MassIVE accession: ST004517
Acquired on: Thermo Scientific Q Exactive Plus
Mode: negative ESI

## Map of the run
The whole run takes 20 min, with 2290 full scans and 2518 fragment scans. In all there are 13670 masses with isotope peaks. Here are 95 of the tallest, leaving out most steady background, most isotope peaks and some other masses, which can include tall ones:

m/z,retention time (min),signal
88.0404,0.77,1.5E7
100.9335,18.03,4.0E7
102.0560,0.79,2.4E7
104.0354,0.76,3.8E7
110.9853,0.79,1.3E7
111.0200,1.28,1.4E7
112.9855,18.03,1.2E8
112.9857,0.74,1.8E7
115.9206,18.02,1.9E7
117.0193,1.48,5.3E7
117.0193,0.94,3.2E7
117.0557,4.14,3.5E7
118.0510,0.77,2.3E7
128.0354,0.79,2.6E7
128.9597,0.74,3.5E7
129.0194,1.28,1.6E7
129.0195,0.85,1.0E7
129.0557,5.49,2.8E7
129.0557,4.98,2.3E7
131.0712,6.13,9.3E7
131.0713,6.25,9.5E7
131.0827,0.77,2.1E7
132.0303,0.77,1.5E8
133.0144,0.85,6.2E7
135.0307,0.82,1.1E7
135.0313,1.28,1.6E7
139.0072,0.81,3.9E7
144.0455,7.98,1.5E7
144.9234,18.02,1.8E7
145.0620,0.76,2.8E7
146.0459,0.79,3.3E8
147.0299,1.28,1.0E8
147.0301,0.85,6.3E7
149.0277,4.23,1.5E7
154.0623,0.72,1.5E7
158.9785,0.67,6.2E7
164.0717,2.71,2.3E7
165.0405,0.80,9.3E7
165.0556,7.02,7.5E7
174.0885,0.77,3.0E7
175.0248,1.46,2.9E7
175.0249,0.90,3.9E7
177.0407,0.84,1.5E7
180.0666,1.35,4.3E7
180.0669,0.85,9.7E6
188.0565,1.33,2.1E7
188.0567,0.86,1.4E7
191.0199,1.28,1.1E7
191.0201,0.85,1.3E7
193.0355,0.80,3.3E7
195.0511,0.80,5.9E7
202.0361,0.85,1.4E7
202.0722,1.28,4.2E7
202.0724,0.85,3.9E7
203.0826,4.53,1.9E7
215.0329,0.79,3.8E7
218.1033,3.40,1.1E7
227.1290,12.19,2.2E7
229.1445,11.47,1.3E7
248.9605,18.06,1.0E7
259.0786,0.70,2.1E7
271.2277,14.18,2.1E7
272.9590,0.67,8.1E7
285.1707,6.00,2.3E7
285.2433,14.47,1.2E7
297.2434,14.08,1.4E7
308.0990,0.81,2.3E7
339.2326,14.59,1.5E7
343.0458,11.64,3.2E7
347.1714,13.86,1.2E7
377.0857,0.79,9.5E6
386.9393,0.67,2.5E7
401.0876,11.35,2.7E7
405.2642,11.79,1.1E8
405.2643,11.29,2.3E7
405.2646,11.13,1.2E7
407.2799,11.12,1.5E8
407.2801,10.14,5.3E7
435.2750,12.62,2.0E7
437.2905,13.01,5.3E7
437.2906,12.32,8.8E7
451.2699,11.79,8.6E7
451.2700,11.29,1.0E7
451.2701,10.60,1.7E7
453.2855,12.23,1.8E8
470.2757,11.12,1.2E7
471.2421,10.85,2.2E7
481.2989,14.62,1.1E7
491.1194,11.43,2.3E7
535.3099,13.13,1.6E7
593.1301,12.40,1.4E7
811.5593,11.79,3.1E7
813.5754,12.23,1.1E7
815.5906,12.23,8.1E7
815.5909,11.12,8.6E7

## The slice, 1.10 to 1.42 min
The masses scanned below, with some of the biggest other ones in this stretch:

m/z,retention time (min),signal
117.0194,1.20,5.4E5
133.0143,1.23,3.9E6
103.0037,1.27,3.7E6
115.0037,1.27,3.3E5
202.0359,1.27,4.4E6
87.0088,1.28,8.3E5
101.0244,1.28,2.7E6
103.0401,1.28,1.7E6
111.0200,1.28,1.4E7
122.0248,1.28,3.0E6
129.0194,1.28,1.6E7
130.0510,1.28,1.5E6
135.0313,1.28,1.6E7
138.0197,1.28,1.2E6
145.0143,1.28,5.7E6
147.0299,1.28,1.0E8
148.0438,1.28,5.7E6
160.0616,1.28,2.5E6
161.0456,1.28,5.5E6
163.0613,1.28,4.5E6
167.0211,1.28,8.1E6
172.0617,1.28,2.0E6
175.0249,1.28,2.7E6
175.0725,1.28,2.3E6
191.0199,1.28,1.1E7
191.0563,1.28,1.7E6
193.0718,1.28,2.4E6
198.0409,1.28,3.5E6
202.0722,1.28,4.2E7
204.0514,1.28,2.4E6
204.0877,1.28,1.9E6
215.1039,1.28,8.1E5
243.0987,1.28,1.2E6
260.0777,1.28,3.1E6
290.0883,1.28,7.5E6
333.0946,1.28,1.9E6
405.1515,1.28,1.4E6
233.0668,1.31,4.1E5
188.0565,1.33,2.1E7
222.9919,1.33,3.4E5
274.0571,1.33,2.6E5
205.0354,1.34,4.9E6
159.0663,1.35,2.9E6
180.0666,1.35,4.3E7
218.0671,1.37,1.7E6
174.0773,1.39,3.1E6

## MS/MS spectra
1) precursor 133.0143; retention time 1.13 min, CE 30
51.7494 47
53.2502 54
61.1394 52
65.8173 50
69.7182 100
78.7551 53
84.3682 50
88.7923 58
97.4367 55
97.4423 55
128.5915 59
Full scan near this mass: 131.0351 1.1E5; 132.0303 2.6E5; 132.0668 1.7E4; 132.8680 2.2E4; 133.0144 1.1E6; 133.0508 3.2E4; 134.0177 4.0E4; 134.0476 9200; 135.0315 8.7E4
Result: Composition C4H5O5-; not identified further. A better scan would help confirm this. Much of the strong signal is not assigned to this ion.

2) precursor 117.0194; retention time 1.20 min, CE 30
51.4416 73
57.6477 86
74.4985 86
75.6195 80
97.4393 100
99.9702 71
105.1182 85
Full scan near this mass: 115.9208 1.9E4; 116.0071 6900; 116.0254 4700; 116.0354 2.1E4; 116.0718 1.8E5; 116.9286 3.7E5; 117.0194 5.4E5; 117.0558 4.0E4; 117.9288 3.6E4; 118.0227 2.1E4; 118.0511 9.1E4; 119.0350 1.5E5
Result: Composition C4H5O4-; not identified further. A better scan would help confirm this. Much of the strong signal is not assigned to this ion.

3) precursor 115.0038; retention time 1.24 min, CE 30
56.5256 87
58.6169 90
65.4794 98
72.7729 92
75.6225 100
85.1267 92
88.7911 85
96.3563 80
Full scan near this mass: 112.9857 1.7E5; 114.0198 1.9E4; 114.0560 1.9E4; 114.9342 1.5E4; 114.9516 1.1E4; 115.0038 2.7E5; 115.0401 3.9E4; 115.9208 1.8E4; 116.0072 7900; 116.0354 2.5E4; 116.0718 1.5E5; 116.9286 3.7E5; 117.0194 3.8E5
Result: Best ion formula, uncertain: C4H3O4-. A better scan would help confirm this. Much of the strong signal is not assigned to this ion.

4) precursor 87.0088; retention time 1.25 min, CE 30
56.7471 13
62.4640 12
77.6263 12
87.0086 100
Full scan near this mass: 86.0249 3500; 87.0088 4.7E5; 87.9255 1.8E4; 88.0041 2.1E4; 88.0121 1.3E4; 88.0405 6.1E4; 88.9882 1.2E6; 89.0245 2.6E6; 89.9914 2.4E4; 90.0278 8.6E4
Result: Composition C3H3O3-; not identified further. A better scan would help confirm this.

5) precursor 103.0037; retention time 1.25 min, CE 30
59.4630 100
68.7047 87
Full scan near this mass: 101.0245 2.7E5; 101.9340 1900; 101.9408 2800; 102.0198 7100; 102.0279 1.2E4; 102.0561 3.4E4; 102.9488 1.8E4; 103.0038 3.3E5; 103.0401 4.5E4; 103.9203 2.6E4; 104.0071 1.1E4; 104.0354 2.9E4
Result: Composition C3H3O4-; not identified further. Possibly formed in the source. Much of the strong signal is not assigned to this ion.

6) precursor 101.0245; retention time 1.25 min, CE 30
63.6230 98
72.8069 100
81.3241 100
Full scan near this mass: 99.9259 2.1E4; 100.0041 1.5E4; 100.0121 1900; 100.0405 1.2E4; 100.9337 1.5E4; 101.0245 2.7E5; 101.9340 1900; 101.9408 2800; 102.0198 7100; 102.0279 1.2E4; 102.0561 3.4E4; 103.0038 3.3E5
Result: Composition C4H5O3-; not identified further. Possibly formed in the source. Much of the strong signal is not assigned to this ion.

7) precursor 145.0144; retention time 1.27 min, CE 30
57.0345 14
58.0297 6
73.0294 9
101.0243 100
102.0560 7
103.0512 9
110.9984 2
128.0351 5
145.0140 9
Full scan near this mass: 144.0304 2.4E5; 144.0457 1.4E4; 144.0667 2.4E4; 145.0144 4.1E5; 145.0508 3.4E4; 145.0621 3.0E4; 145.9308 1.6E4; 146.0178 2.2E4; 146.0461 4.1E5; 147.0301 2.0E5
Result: Likely formula C5H6O5 ([M-H]-, ion C5H5O5-).
Structure candidates for C5H6O5 [M-H]-, most likely first:
- Alpha-ketoglutaric acid, O=C(O)CCC(=O)C(=O)O, p=0.38
- 2-(carboxymethyl)oxirane-2-carboxylic acid, O=C(O)CC1(C(=O)O)CO1, p=0.06
- 5-hydroxy-2,4-dioxopentanoic acid, O=C(CO)CC(=O)C(=O)O, p=0.04
- oxetane-2,3-dicarboxylic acid, O=C(O)C1COC1C(=O)O, p=0.04
- other, p=0.48

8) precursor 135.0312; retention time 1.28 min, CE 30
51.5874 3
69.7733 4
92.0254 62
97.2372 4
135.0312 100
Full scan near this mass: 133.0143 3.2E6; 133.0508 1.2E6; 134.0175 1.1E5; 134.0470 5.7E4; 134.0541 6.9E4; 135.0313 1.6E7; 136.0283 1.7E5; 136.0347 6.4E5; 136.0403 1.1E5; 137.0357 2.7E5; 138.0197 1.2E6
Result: Mass differences fit HNCO to 92.0254. Composition C5H3N4O-; not identified further. A better scan would help confirm this.

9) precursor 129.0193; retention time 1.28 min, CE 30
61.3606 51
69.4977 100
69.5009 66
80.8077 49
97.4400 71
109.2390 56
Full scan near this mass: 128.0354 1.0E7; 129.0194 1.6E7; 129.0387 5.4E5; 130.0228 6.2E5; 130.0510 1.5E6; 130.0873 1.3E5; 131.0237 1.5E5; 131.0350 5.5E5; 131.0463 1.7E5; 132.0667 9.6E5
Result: Composition C5H5O4-; not identified further. Possibly formed in the source. Much of the strong signal is not assigned to this ion.

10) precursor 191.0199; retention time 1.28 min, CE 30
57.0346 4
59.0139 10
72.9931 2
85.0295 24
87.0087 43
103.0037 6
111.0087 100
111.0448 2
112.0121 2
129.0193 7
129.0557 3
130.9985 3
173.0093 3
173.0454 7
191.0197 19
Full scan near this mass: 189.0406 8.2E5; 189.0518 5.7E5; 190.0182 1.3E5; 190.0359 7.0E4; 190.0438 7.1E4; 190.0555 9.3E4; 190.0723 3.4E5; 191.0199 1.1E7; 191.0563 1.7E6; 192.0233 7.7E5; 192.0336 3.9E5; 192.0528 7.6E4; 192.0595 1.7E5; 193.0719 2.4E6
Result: Elutes with scan 7, and the two masses fit one molecule, C5H6O5, as [M-H]- there and [M+HCOO]- here. So this ion is probably C6H7O7-.

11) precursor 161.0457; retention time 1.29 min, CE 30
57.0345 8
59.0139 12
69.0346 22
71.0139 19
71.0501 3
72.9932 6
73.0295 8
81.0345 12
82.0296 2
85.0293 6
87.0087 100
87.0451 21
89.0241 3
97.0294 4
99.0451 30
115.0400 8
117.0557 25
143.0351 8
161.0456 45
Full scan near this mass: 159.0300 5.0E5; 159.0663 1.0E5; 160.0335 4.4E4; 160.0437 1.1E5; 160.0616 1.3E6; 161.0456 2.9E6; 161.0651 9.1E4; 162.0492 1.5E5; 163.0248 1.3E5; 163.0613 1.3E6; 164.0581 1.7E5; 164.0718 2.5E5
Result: Best ion formula, uncertain: C6H9O5-.

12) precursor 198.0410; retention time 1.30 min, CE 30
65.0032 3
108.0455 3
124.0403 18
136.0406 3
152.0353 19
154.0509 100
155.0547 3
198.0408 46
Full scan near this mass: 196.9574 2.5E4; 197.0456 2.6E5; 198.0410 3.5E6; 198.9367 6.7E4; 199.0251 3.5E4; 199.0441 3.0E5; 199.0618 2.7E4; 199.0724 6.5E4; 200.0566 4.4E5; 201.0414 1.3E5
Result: Assigned product ions: 154.0509 C7H8NO3-, 152.0353 C7H6NO3-, 124.0403 C6H6NO2-. Composition C8H8NO5-; not identified further. Likely class: Pyridines and derivatives.

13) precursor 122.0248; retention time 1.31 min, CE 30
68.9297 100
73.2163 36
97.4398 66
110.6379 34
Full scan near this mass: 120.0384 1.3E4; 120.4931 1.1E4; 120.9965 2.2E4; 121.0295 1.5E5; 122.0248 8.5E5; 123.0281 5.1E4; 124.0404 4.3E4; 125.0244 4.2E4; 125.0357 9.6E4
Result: Best ion formula, uncertain: C6H4NO2-. A better scan would help confirm this. Much of the strong signal is not assigned to this ion.

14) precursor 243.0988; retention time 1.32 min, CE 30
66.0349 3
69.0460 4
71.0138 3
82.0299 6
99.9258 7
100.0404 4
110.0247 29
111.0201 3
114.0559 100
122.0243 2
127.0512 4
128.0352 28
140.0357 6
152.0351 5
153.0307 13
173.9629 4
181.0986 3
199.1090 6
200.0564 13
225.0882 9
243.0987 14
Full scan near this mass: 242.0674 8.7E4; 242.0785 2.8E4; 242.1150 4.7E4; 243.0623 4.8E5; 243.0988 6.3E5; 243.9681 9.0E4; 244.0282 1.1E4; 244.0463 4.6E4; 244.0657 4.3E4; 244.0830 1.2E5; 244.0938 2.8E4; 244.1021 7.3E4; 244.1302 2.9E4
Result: Assigned product ions: 225.0882 C10H13N2O4-, 200.0564 C8H10NO5-, 153.0307 C6H5N2O3-, 128.0352 C5H6NO3-, 114.0559 C5H8NO2-, 110.0247 C5H4NO2-. Composition C10H15N2O5-; not identified further. Likely class: Carboxylic acids and derivatives.

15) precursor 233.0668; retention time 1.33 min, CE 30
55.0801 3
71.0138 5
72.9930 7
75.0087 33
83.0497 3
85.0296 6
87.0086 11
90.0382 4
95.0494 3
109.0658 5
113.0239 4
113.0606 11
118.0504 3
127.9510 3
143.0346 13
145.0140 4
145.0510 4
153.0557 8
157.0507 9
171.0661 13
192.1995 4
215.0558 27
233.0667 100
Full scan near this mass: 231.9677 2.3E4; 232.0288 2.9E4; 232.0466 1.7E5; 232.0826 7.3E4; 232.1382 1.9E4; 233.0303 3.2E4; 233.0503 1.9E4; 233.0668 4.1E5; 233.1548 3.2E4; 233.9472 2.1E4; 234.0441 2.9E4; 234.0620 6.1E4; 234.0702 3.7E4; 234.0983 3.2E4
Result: Assigned product ions: 215.0558 C9H11O6-, 143.0346 C6H7O4-, 75.0087 C2H3O3-. Composition C9H13O7-; not identified further.

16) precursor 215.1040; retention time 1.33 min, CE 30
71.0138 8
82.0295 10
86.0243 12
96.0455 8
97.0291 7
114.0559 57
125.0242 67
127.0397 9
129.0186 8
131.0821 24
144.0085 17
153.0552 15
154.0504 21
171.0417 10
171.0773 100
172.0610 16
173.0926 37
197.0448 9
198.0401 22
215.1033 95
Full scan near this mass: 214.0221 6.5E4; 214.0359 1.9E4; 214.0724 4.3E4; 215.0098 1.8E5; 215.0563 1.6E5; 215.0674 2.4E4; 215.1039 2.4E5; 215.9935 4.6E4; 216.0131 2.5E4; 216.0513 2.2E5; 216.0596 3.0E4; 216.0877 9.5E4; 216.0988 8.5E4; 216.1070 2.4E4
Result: Assigned ions: 171.0773 C7H11N2O3-, 125.0242 C6H5O3-. Likely formula C9H16N2O4 ([M-H]-, ion C9H15N2O4-). Likely class: Carboxylic acids and derivatives.
Structure candidates for C9H16N2O4 [M-H]-, most likely first:
- H-thr-pro-oh, CC(O)C(N)C(=O)N1CCCC1C(=O)O, p=0.21
- prolylthreonine, CC(O)C(NC(=O)C1CCCN1)C(=O)O, p=0.10
- other, p=0.69

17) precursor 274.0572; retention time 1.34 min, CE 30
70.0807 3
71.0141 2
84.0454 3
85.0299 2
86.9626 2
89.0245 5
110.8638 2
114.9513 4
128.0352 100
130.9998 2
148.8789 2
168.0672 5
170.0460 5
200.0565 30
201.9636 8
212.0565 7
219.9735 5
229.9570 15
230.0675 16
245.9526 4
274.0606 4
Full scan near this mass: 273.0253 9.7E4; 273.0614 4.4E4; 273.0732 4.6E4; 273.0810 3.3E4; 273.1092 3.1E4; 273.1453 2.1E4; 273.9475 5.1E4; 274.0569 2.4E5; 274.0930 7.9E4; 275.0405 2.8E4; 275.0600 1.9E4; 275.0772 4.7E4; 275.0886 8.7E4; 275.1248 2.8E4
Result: Mass differences fit CO2 to 230.0675, C2H2O3 to 200.0565. Fragments: 230.0675 C9H12NO6-, 212.0565 C9H10NO5-, 200.0565 C8H10NO5-, 128.0352 C5H6NO3-. Best ion formula, uncertain: C10H12NO8-. Likely class: Carboxylic acids and derivatives.

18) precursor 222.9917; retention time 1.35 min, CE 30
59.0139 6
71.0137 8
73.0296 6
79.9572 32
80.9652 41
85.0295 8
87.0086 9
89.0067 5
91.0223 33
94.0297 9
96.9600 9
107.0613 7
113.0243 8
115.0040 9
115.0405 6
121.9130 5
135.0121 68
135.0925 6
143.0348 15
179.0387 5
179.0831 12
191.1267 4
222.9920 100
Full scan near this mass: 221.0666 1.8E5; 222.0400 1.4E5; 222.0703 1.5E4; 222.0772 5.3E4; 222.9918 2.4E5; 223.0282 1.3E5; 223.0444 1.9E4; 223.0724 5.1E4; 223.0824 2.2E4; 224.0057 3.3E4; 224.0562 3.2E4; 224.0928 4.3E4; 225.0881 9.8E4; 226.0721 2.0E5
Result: Mass differences fit SO3 to 143.0348. Assigned product ions: 135.0121 C4H7O3S-, 80.9652 HO3S-. Best ion formula, uncertain: C6H7O7S-.

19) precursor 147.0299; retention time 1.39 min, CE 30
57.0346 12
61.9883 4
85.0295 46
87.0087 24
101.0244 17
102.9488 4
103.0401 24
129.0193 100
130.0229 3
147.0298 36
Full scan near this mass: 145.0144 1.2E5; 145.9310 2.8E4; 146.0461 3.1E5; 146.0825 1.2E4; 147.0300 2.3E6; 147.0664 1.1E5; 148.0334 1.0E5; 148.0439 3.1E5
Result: Appears at about the same time as scan 11, and the two masses fit one molecule, C4H6O3, as [M+CH3COO]- there and [M+HCOO]- here. That would make the ion C5H7O5-.

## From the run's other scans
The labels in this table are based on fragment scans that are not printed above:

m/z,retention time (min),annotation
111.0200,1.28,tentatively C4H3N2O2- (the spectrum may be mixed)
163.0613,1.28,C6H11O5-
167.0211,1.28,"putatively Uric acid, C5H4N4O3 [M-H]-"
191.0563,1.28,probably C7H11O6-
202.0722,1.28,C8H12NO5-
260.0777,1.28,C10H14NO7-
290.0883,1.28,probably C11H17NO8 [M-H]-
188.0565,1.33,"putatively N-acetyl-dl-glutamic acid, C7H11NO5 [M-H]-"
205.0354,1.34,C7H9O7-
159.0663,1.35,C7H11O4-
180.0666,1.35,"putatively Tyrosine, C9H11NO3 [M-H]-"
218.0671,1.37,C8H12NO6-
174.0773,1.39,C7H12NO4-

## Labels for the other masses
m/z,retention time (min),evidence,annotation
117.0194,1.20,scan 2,probably C4H5O4- (the spectrum may be mixed)
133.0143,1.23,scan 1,probably C4H5O5- (the spectrum may be mixed)
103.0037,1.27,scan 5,probably C3H3O4- (the spectrum may be mixed)
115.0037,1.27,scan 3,tentatively C4H3O4- (the spectrum may be mixed)
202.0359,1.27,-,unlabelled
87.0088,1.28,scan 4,probably C3H3O3-
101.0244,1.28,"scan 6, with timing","C4H5O3-, probably an in-source fragment of the molecule that gives 147.0299 (C5H7O5-)"
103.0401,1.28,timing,probably an in-source fragment of the molecule that gives 147.0299 (C5H7O5-)
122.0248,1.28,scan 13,tentatively C6H4NO2- (the spectrum may be mixed)
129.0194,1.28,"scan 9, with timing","C5H5O4-, probably an in-source fragment of the molecule that gives 147.0299 (C5H7O5-)"
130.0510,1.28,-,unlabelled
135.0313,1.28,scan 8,probably C5H3N4O-
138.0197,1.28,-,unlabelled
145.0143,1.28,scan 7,probably C5H6O5 [M-H]-
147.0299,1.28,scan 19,C5H7O5-
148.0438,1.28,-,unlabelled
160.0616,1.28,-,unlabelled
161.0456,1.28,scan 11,tentatively C6H9O5-
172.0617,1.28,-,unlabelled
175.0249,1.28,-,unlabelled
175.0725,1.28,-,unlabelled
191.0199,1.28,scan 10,C6H7O7-
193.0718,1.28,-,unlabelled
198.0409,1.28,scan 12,C8H8NO5-
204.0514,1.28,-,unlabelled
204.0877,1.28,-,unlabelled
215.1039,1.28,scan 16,probably C9H16N2O4 [M-H]-
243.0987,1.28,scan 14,C10H15N2O5-
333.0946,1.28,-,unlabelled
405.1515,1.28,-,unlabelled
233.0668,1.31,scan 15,C9H13O7-
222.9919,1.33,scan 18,tentatively C6H7O7S-
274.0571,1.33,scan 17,tentatively C10H12NO8-